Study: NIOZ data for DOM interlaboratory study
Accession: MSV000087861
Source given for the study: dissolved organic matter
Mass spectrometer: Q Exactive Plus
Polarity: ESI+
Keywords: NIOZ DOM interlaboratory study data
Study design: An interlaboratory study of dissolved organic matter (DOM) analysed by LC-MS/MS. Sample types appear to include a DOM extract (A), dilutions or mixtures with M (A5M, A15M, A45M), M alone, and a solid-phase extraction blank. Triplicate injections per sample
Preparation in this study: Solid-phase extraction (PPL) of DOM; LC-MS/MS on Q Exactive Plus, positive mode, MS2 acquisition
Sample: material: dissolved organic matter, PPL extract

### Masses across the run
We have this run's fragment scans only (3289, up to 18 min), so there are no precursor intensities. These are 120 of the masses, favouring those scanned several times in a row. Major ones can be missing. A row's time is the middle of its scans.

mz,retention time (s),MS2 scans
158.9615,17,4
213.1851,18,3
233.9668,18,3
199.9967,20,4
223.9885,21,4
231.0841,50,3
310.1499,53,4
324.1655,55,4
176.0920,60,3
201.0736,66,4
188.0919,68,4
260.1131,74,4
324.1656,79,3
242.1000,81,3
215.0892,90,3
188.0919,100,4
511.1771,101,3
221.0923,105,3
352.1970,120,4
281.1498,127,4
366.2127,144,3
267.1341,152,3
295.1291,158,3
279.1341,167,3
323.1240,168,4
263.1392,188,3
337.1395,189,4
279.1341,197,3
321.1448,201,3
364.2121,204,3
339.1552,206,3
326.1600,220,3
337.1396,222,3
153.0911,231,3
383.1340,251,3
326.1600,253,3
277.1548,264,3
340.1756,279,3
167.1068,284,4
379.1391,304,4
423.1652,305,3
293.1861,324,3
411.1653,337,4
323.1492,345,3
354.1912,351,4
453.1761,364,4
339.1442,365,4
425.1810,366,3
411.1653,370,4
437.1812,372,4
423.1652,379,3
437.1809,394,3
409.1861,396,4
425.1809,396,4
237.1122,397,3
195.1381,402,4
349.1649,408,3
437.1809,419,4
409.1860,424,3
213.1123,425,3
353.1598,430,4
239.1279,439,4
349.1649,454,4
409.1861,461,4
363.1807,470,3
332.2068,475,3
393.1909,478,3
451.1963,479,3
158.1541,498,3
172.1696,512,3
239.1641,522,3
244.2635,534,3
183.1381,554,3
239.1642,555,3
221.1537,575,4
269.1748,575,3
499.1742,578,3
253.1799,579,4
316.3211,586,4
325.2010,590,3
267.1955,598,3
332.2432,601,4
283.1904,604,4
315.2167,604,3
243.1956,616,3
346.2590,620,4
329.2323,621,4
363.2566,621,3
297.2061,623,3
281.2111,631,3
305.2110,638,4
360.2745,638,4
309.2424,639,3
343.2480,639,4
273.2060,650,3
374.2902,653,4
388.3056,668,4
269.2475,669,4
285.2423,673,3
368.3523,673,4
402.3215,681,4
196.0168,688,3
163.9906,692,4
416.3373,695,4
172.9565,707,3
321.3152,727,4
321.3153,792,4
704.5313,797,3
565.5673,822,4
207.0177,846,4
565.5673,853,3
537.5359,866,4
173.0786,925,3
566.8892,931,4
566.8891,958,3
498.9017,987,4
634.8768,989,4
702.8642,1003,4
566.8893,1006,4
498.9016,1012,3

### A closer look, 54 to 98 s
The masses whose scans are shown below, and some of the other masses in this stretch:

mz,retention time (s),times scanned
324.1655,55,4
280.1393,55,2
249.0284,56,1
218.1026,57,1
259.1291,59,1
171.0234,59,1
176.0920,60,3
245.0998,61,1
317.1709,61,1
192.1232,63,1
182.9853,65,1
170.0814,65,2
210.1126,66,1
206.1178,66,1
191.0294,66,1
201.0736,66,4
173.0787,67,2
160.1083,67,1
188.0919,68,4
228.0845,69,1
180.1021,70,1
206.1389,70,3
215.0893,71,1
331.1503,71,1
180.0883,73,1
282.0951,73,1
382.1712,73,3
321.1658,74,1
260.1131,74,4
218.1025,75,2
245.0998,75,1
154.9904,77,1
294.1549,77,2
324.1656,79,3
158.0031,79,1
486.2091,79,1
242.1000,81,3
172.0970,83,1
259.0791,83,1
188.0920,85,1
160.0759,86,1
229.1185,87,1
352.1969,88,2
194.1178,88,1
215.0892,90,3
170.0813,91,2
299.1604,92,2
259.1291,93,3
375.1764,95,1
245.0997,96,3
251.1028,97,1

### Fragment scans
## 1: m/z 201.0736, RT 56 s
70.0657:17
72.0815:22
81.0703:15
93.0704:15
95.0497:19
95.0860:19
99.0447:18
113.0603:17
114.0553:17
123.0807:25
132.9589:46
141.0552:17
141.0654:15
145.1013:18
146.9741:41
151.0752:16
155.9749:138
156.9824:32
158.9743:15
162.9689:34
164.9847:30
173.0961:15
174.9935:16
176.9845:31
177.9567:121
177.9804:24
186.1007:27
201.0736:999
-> Fragments with one fitting formula: 70.0657 C4H8N+. No formula scored well. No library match.

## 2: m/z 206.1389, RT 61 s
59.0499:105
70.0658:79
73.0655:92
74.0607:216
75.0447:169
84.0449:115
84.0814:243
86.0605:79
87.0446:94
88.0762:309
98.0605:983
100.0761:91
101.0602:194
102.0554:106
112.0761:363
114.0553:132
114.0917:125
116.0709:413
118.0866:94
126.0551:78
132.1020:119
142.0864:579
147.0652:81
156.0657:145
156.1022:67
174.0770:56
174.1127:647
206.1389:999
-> Likely formula C9H19NO4 ([M+H]+, ion C9H20NO4+).
Annotated peaks: m/z 59.0499 C3H7O+ | m/z 70.0658 C4H8N+ | m/z 73.0655 C4H9O+ | m/z 74.0607 C3H8NO+ | m/z 75.0447 C3H7O2+ | m/z 84.0449 C4H6NO+ | m/z 84.0814 C5H10N+ | m/z 86.0605 C4H8NO+ | m/z 87.0446 C4H7O2+ | m/z 88.0762 C4H10NO+ | m/z 98.0605 C5H8NO+ | m/z 100.0761 C5H10NO+ | m/z 101.0602 C5H9O2+ | m/z 102.0554 C4H8NO2+ | m/z 112.0761 C6H10NO+ | m/z 114.0917 C6H12NO+ (C3H8O3 lost) | m/z 116.0709 C5H10NO2+ (C4H10O2 lost) | m/z 118.0866 C5H12NO2+ (C4H8O2 lost) | m/z 126.0551 C6H8NO2+ | m/z 132.1020 C6H14NO2+ (C3H6O2 lost) | m/z 142.0864 C7H12NO2+ | m/z 147.0652 C6H11O4+ (C3H9N lost) | m/z 156.1022 C8H14NO2+ | m/z 174.1127 C8H16NO3+ (CH4O lost) | m/z 206.1389 C9H20NO4+ precursor

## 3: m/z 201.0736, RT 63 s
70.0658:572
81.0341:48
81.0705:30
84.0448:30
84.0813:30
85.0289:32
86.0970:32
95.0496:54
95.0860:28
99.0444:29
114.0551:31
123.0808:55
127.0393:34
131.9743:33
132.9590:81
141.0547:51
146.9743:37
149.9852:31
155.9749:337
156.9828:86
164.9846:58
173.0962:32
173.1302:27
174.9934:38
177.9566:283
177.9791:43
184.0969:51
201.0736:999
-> Fragments with one fitting formula: 127.0393 C6H7O3+, 84.0448 C4H6NO+, 70.0658 C4H8N+. No formula scored well. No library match.

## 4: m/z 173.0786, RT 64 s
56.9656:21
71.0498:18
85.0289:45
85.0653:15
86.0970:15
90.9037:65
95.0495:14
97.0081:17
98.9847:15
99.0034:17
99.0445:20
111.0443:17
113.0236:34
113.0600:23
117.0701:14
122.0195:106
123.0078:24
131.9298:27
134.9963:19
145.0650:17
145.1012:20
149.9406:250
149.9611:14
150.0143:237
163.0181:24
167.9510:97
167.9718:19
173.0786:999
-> Ion formula probably C6H14NaO4+. This spectrum alone may not be enough to confirm it.

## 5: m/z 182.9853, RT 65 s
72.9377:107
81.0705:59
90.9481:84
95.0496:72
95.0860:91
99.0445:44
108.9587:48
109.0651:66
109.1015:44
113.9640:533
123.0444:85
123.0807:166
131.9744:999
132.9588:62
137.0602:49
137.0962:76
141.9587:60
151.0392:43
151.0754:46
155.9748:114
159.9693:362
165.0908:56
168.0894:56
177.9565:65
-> Likely iron adduct ion: FeC5H7N2O2+. A better scan would help confirm this.

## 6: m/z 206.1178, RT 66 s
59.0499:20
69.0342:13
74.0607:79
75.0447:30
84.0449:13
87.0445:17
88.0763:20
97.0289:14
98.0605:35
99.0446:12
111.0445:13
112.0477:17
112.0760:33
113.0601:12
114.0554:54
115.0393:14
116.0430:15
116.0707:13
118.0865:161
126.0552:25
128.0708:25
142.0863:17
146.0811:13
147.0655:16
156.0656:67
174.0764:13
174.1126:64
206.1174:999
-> Ion formula probably C12H16NO2+.
Annotated peaks: m/z 59.0499 C3H7O+ | m/z 69.0342 C4H5O+ | m/z 74.0607 C3H8NO+ | m/z 75.0447 C3H7O2+ | m/z 84.0449 C4H6NO+ | m/z 87.0445 C4H7O2+ | m/z 88.0763 C4H10NO+ | m/z 97.0289 C5H5O2+ | m/z 98.0605 C5H8NO+ | m/z 99.0446 C5H7O2+ | m/z 111.0445 C6H7O2+ (C6H9N lost) | m/z 112.0760 C6H10NO+ (C6H6O lost) | m/z 113.0601 C6H9O2+ (C6H7N lost) | m/z 114.0554 C5H8NO2+ (C7H8 lost) | m/z 116.0707 C5H10NO2+ (C7H6 lost) | m/z 118.0865 C5H12NO2+ (C7H4 lost) | m/z 126.0552 C6H8NO2+ (C6H8 lost) | m/z 128.0708 C6H10NO2+ (C6H6 lost) | m/z 142.0863 C7H12NO2+ (C5H4 lost) | m/z 206.1174 C12H16NO2+ precursor

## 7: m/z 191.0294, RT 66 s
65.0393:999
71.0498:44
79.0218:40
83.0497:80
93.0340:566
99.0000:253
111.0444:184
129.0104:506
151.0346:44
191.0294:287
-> No formula scored well. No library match.

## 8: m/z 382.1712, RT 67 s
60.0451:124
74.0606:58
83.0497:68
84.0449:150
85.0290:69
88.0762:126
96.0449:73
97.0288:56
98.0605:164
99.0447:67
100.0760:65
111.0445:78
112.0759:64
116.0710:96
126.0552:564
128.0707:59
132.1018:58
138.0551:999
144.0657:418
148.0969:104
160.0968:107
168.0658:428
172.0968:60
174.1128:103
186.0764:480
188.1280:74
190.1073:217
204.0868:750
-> Tentatively alpha-Fucp-(1->3)-GlcpNAcOMe, COC1OC(CO)C(O)C(OC2OC(C)C(O)C(O)C2O)C1NC(C)=O or a related isomer (C15H27NO10, [M+H]+). Class: Organooxygen compounds.
Annotated peaks: m/z 60.0451 C2H6NO+ | m/z 74.0606 C3H8NO+ | m/z 83.0497 C5H7O+ | m/z 84.0449 C4H6NO+ | m/z 85.0290 C4H5O2+ | m/z 88.0762 C4H10NO+ | m/z 96.0449 C5H6NO+ | m/z 97.0288 C5H5O2+ | m/z 98.0605 C5H8NO+ | m/z 99.0447 C5H7O2+ | m/z 100.0760 C5H10NO+ | m/z 111.0445 C6H7O2+ | m/z 112.0759 C6H10NO+ | m/z 116.0710 C5H10NO2+ | m/z 126.0552 C6H8NO2+ | m/z 128.0707 C6H10NO2+ | m/z 132.1018 C6H14NO2+ | m/z 138.0551 C7H8NO2+ | m/z 144.0657 C6H10NO3+ | m/z 148.0969 C6H14NO3+ | m/z 160.0968 C7H14NO3+ | m/z 168.0658 C8H10NO3+ | m/z 172.0968 C8H14NO3+ | m/z 174.1128 C8H16NO3+ | m/z 186.0764 C8H12NO4+ | m/z 188.1280 C9H18NO3+ | m/z 190.1073 C8H16NO4+ | m/z 204.0868 C8H14NO5+

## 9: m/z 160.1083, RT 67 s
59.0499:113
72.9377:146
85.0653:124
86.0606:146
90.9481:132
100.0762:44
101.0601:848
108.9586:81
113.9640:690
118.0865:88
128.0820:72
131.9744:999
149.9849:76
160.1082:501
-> Likely formula C6H13N3O2 ([M+H]+, ion C6H14N3O2+). Some main peaks are unassigned, so the spectrum may be mixed.

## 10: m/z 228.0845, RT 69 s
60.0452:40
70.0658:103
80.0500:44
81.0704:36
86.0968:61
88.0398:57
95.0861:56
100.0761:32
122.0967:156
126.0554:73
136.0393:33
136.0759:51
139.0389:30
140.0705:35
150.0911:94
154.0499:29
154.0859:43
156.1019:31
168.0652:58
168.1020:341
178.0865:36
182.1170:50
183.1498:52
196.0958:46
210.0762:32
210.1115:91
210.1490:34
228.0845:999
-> Likely formula C8H15NO5 ([M+Na]+, ion C8H15NNaO5+).
Annotated peaks: m/z 60.0452 C2H6NO+ | m/z 70.0658 C4H8N+ | m/z 80.0500 C5H6N+ | m/z 81.0704 C6H9+ | m/z 86.0968 C5H12N+ | m/z 88.0398 C3H6NO2+ | m/z 95.0861 C7H11+ | m/z 100.0761 C5H10NO+ | m/z 126.0554 C6H8NO2+ | m/z 136.0393 C7H6NO2+ | m/z 136.0759 C8H10NO+ | m/z 139.0389 C7H7O3+ | m/z 140.0705 C7H10NO2+ | m/z 154.0499 C7H8NO3+ | m/z 154.0859 C8H12NO2+ | m/z 168.0652 C8H10NO3+ | m/z 228.0845 C8H15NNaO5+ precursor

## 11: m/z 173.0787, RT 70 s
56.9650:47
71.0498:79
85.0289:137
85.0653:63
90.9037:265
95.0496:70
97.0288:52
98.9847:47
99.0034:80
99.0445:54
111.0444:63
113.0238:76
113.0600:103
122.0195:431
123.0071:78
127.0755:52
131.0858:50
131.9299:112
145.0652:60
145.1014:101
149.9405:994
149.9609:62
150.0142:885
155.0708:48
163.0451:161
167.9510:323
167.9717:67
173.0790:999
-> Ion formula probably C6H14NaO4+. This spectrum alone may not be enough to confirm it. Some main peaks are unassigned, so the spectrum may be mixed.

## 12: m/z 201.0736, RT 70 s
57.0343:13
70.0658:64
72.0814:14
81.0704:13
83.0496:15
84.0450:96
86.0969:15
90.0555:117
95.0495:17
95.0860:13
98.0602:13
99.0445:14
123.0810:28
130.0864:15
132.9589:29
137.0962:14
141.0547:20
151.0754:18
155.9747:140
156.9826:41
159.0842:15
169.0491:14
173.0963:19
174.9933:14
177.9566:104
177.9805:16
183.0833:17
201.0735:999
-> Fragments with one fitting formula: 98.0602 C5H8NO+, 90.0555 C3H8NO2+, 84.0450 C4H6NO+, 70.0658 C4H8N+. No formula scored well. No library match.

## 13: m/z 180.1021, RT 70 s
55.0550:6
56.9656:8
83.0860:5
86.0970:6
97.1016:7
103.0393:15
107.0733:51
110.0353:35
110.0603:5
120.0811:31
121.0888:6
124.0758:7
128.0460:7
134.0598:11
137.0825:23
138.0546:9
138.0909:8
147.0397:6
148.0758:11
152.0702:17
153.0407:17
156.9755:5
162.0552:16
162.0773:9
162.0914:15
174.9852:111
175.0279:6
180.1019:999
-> The ion is C10H14NO2+.

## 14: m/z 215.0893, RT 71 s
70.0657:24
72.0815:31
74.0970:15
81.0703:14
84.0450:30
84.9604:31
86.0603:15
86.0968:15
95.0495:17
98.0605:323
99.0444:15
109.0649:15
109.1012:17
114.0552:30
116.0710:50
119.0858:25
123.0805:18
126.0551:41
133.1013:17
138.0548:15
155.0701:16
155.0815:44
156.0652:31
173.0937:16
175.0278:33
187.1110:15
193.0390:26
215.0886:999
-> Ion formula probably C8H16NaO5+. This spectrum alone may not be enough to confirm it.

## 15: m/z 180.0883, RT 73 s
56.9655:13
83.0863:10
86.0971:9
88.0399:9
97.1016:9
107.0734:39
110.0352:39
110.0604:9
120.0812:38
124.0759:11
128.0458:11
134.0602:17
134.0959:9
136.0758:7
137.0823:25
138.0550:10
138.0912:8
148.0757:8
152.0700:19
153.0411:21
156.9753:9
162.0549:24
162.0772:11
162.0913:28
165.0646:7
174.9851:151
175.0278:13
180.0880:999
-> The ion is C7H10N5O+. A better scan would help confirm this.

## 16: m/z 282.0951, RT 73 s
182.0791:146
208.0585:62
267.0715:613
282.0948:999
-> Likely formula C11H17NO6 ([M+Na]+, ion C11H17NNaO6+).
Annotated peaks: m/z 182.0791 C7H13NNaO3+ | m/z 208.0585 C8H11NNaO4+ (C3H6O2 lost) | m/z 267.0715 C10H14NNaO6+• | m/z 282.0948 C11H17NNaO6+ precursor

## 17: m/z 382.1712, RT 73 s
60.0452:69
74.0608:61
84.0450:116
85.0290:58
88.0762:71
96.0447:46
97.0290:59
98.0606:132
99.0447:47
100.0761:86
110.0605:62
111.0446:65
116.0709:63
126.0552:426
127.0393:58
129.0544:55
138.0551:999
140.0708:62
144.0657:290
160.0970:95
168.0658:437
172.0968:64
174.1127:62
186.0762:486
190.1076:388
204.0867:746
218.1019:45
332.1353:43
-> Tentatively alpha-Fucp-(1->3)-GlcpNAcOMe, COC1OC(CO)C(O)C(OC2OC(C)C(O)C(O)C2O)C1NC(C)=O or a related isomer (C15H27NO10, [M+H]+). Class: Organooxygen compounds.
Annotated peaks: m/z 60.0452 C2H6NO+ | m/z 74.0608 C3H8NO+ | m/z 84.0450 C4H6NO+ | m/z 85.0290 C4H5O2+ | m/z 88.0762 C4H10NO+ | m/z 96.0447 C5H6NO+ | m/z 97.0290 C5H5O2+ | m/z 98.0606 C5H8NO+ | m/z 99.0447 C5H7O2+ | m/z 100.0761 C5H10NO+ | m/z 110.0605 C6H8NO+ | m/z 111.0446 C6H7O2+ | m/z 116.0709 C5H10NO2+ | m/z 126.0552 C6H8NO2+ | m/z 127.0393 C6H7O3+ | m/z 129.0544 C6H9O3+ | m/z 138.0551 C7H8NO2+ | m/z 140.0708 C7H10NO2+ | m/z 144.0657 C6H10NO3+ | m/z 160.0970 C7H14NO3+ | m/z 168.0658 C8H10NO3+ | m/z 172.0968 C8H14NO3+ | m/z 174.1127 C8H16NO3+ | m/z 186.0762 C8H12NO4+ | m/z 190.1076 C8H16NO4+ | m/z 204.0867 C8H14NO5+ | m/z 332.1353 C14H22NO8+

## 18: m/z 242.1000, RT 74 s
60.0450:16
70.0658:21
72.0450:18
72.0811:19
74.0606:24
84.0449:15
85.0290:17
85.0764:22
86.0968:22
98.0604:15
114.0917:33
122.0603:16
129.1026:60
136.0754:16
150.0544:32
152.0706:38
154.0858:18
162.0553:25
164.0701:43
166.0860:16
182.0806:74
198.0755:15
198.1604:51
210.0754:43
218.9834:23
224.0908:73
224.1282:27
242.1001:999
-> Likely formula C9H17NO5 ([M+Na]+, ion C9H17NNaO5+). Class: Organooxygen compounds. Another ion of the same compound would help confirm this.
Annotated peaks: m/z 60.0450 C2H6NO+ | m/z 70.0658 C4H8N+ | m/z 72.0450 C3H6NO+ | m/z 72.0811 C4H10N+ | m/z 74.0606 C3H8NO+ | m/z 84.0449 C4H6NO+ | m/z 85.0290 C4H5O2+ | m/z 86.0968 C5H12N+ | m/z 98.0604 C5H8NO+ | m/z 114.0917 C6H12NO+ | m/z 122.0603 C7H8NO+ | m/z 136.0754 C8H10NO+ | m/z 152.0706 C8H10NO2+ | m/z 154.0858 C8H12NO2+ | m/z 166.0860 C9H12NO2+ | m/z 224.0908 C9H15NNaO4+ (H2O lost) | m/z 242.1001 C9H17NNaO5+ precursor

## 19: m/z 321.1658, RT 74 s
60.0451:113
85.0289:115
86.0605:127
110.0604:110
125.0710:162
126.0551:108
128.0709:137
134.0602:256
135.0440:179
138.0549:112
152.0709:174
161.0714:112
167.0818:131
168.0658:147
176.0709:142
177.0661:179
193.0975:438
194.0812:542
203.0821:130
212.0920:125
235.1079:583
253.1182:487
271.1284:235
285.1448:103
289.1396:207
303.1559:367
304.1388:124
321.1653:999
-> Likely formula C13H24N2O7 ([M+H]+, ion C13H25N2O7+).
Annotated peaks: m/z 60.0451 C2H6NO+ | m/z 85.0289 C4H5O2+ | m/z 86.0605 C4H8NO+ | m/z 110.0604 C6H8NO+ | m/z 125.0710 C6H9N2O+ | m/z 126.0551 C6H8NO2+ | m/z 128.0709 C6H10NO2+ | m/z 134.0602 C8H8NO+ | m/z 135.0440 C8H7O2+ | m/z 138.0549 C7H8NO2+ | m/z 152.0709 C8H10NO2+ | m/z 161.0714 C9H9N2O+ | m/z 167.0818 C8H11N2O2+ | m/z 168.0658 C8H10NO3+ | m/z 176.0709 C10H10NO2+ | m/z 193.0975 C10H13N2O2+ | m/z 194.0812 C10H12NO3+ | m/z 203.0821 C11H11N2O2+ | m/z 212.0920 C10H14NO4+ | m/z 235.1079 C12H15N2O3+ | m/z 253.1182 C12H17N2O4+ | m/z 285.1448 C13H21N2O5+ (2 H2O lost) | m/z 289.1396 C12H21N2O6+ (CH4O lost) | m/z 303.1559 C13H23N2O6+ (H2O lost) | m/z 321.1653 C13H25N2O7+ precursor

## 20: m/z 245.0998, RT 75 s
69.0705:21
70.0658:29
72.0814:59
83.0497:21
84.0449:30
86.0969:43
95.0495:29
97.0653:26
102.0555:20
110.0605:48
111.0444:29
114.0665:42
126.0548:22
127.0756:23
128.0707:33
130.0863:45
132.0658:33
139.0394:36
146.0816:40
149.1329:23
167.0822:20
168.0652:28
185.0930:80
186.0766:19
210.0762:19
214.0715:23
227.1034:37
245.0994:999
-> Fragments with one fitting formula: 167.0822 C8H11N2O2+, 128.0707 C6H10NO2+, 114.0665 C4H8N3O+, 110.0605 C6H8NO+, 102.0555 C4H8NO2+, 95.0495 C6H7O+, 86.0969 C5H12N+, 84.0449 C4H6NO+, 83.0497 C5H7O+, 72.0814 C4H10N+, 69.0705 C5H9+. No formula scored well. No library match.

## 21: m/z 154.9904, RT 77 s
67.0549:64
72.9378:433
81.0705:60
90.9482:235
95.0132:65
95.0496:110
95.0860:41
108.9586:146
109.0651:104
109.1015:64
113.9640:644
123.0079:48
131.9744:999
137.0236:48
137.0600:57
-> Reads as inorganic or metal-containing ion.

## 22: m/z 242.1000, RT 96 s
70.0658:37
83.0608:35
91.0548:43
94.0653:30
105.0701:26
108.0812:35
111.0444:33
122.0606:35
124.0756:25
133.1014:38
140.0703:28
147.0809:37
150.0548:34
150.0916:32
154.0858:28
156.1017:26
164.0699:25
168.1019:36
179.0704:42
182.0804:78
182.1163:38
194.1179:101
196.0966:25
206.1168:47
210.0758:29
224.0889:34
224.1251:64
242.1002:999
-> Ion formula probably C9H17NNaO5+. A better scan would help confirm this.
Annotated peaks: m/z 70.0658 C4H8N+ | m/z 91.0548 C7H7+ | m/z 94.0653 C6H8N+ | m/z 105.0701 C8H9+ | m/z 108.0812 C7H10N+ | m/z 111.0444 C6H7O2+ | m/z 122.0606 C7H8NO+ | m/z 124.0756 C7H10NO+ | m/z 140.0703 C7H10NO2+ | m/z 150.0548 C8H8NO2+ | m/z 150.0916 C9H12NO+ | m/z 154.0858 C8H12NO2+ | m/z 156.1017 C8H14NO2+ (CH3NaO3 lost) | m/z 168.1019 C9H14NO2+ | m/z 242.1002 C9H17NNaO5+ precursor

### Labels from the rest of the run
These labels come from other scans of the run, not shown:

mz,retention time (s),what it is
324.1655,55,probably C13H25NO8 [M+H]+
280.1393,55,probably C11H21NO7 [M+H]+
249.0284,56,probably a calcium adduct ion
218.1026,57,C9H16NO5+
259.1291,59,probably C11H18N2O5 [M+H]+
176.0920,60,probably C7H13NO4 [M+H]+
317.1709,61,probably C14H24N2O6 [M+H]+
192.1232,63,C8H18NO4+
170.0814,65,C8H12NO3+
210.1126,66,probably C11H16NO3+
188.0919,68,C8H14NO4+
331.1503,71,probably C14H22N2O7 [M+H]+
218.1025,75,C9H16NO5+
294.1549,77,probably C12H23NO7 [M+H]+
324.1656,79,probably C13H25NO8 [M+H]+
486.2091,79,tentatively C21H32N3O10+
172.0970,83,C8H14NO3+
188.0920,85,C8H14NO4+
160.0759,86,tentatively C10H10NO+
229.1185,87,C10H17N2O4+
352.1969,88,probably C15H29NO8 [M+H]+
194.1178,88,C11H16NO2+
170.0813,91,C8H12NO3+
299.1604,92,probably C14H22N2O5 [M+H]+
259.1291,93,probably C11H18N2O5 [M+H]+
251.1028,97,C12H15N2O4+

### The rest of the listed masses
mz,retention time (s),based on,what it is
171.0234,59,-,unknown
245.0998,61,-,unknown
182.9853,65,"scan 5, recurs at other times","probably an iron adduct ion (perhaps background, or a peak's tail)"
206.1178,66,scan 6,tentatively C12H16NO2+
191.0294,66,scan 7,unknown
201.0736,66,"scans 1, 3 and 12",unknown
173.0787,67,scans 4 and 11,tentatively C6H14NaO4+
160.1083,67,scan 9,probably C6H13N3O2 [M+H]+ (the spectrum may be mixed)
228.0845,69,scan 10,probably C8H15NO5 [M+Na]+
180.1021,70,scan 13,probably C10H14NO2+
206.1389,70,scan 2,probably C9H19NO4 [M+H]+
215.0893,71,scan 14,tentatively C8H16NaO5+
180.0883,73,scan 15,probably C7H10N5O+
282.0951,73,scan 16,probably C11H17NO6 [M+Na]+
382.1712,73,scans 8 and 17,"tentatively alpha-Fucp-(1->3)-GlcpNAcOMe or an isomer, C15H27NO10 [M+H]+"
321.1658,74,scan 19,probably C13H24N2O7 [M+H]+
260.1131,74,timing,probably [M+H]+ of the molecule that gives 282.0951 (C11H17NO6)
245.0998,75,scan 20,unknown
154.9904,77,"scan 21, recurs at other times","probably an inorganic or metal-containing ion (perhaps background, or a peak's tail)"
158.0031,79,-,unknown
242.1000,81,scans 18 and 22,probably C9H17NO5 [M+Na]+
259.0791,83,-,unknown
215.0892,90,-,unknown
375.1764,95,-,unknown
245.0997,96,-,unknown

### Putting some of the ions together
- At 73 s, 2 masses probably come from one molecule, C11H17NO6: 282.0951 [M+Na]+ and 260.1131 [M+H]+.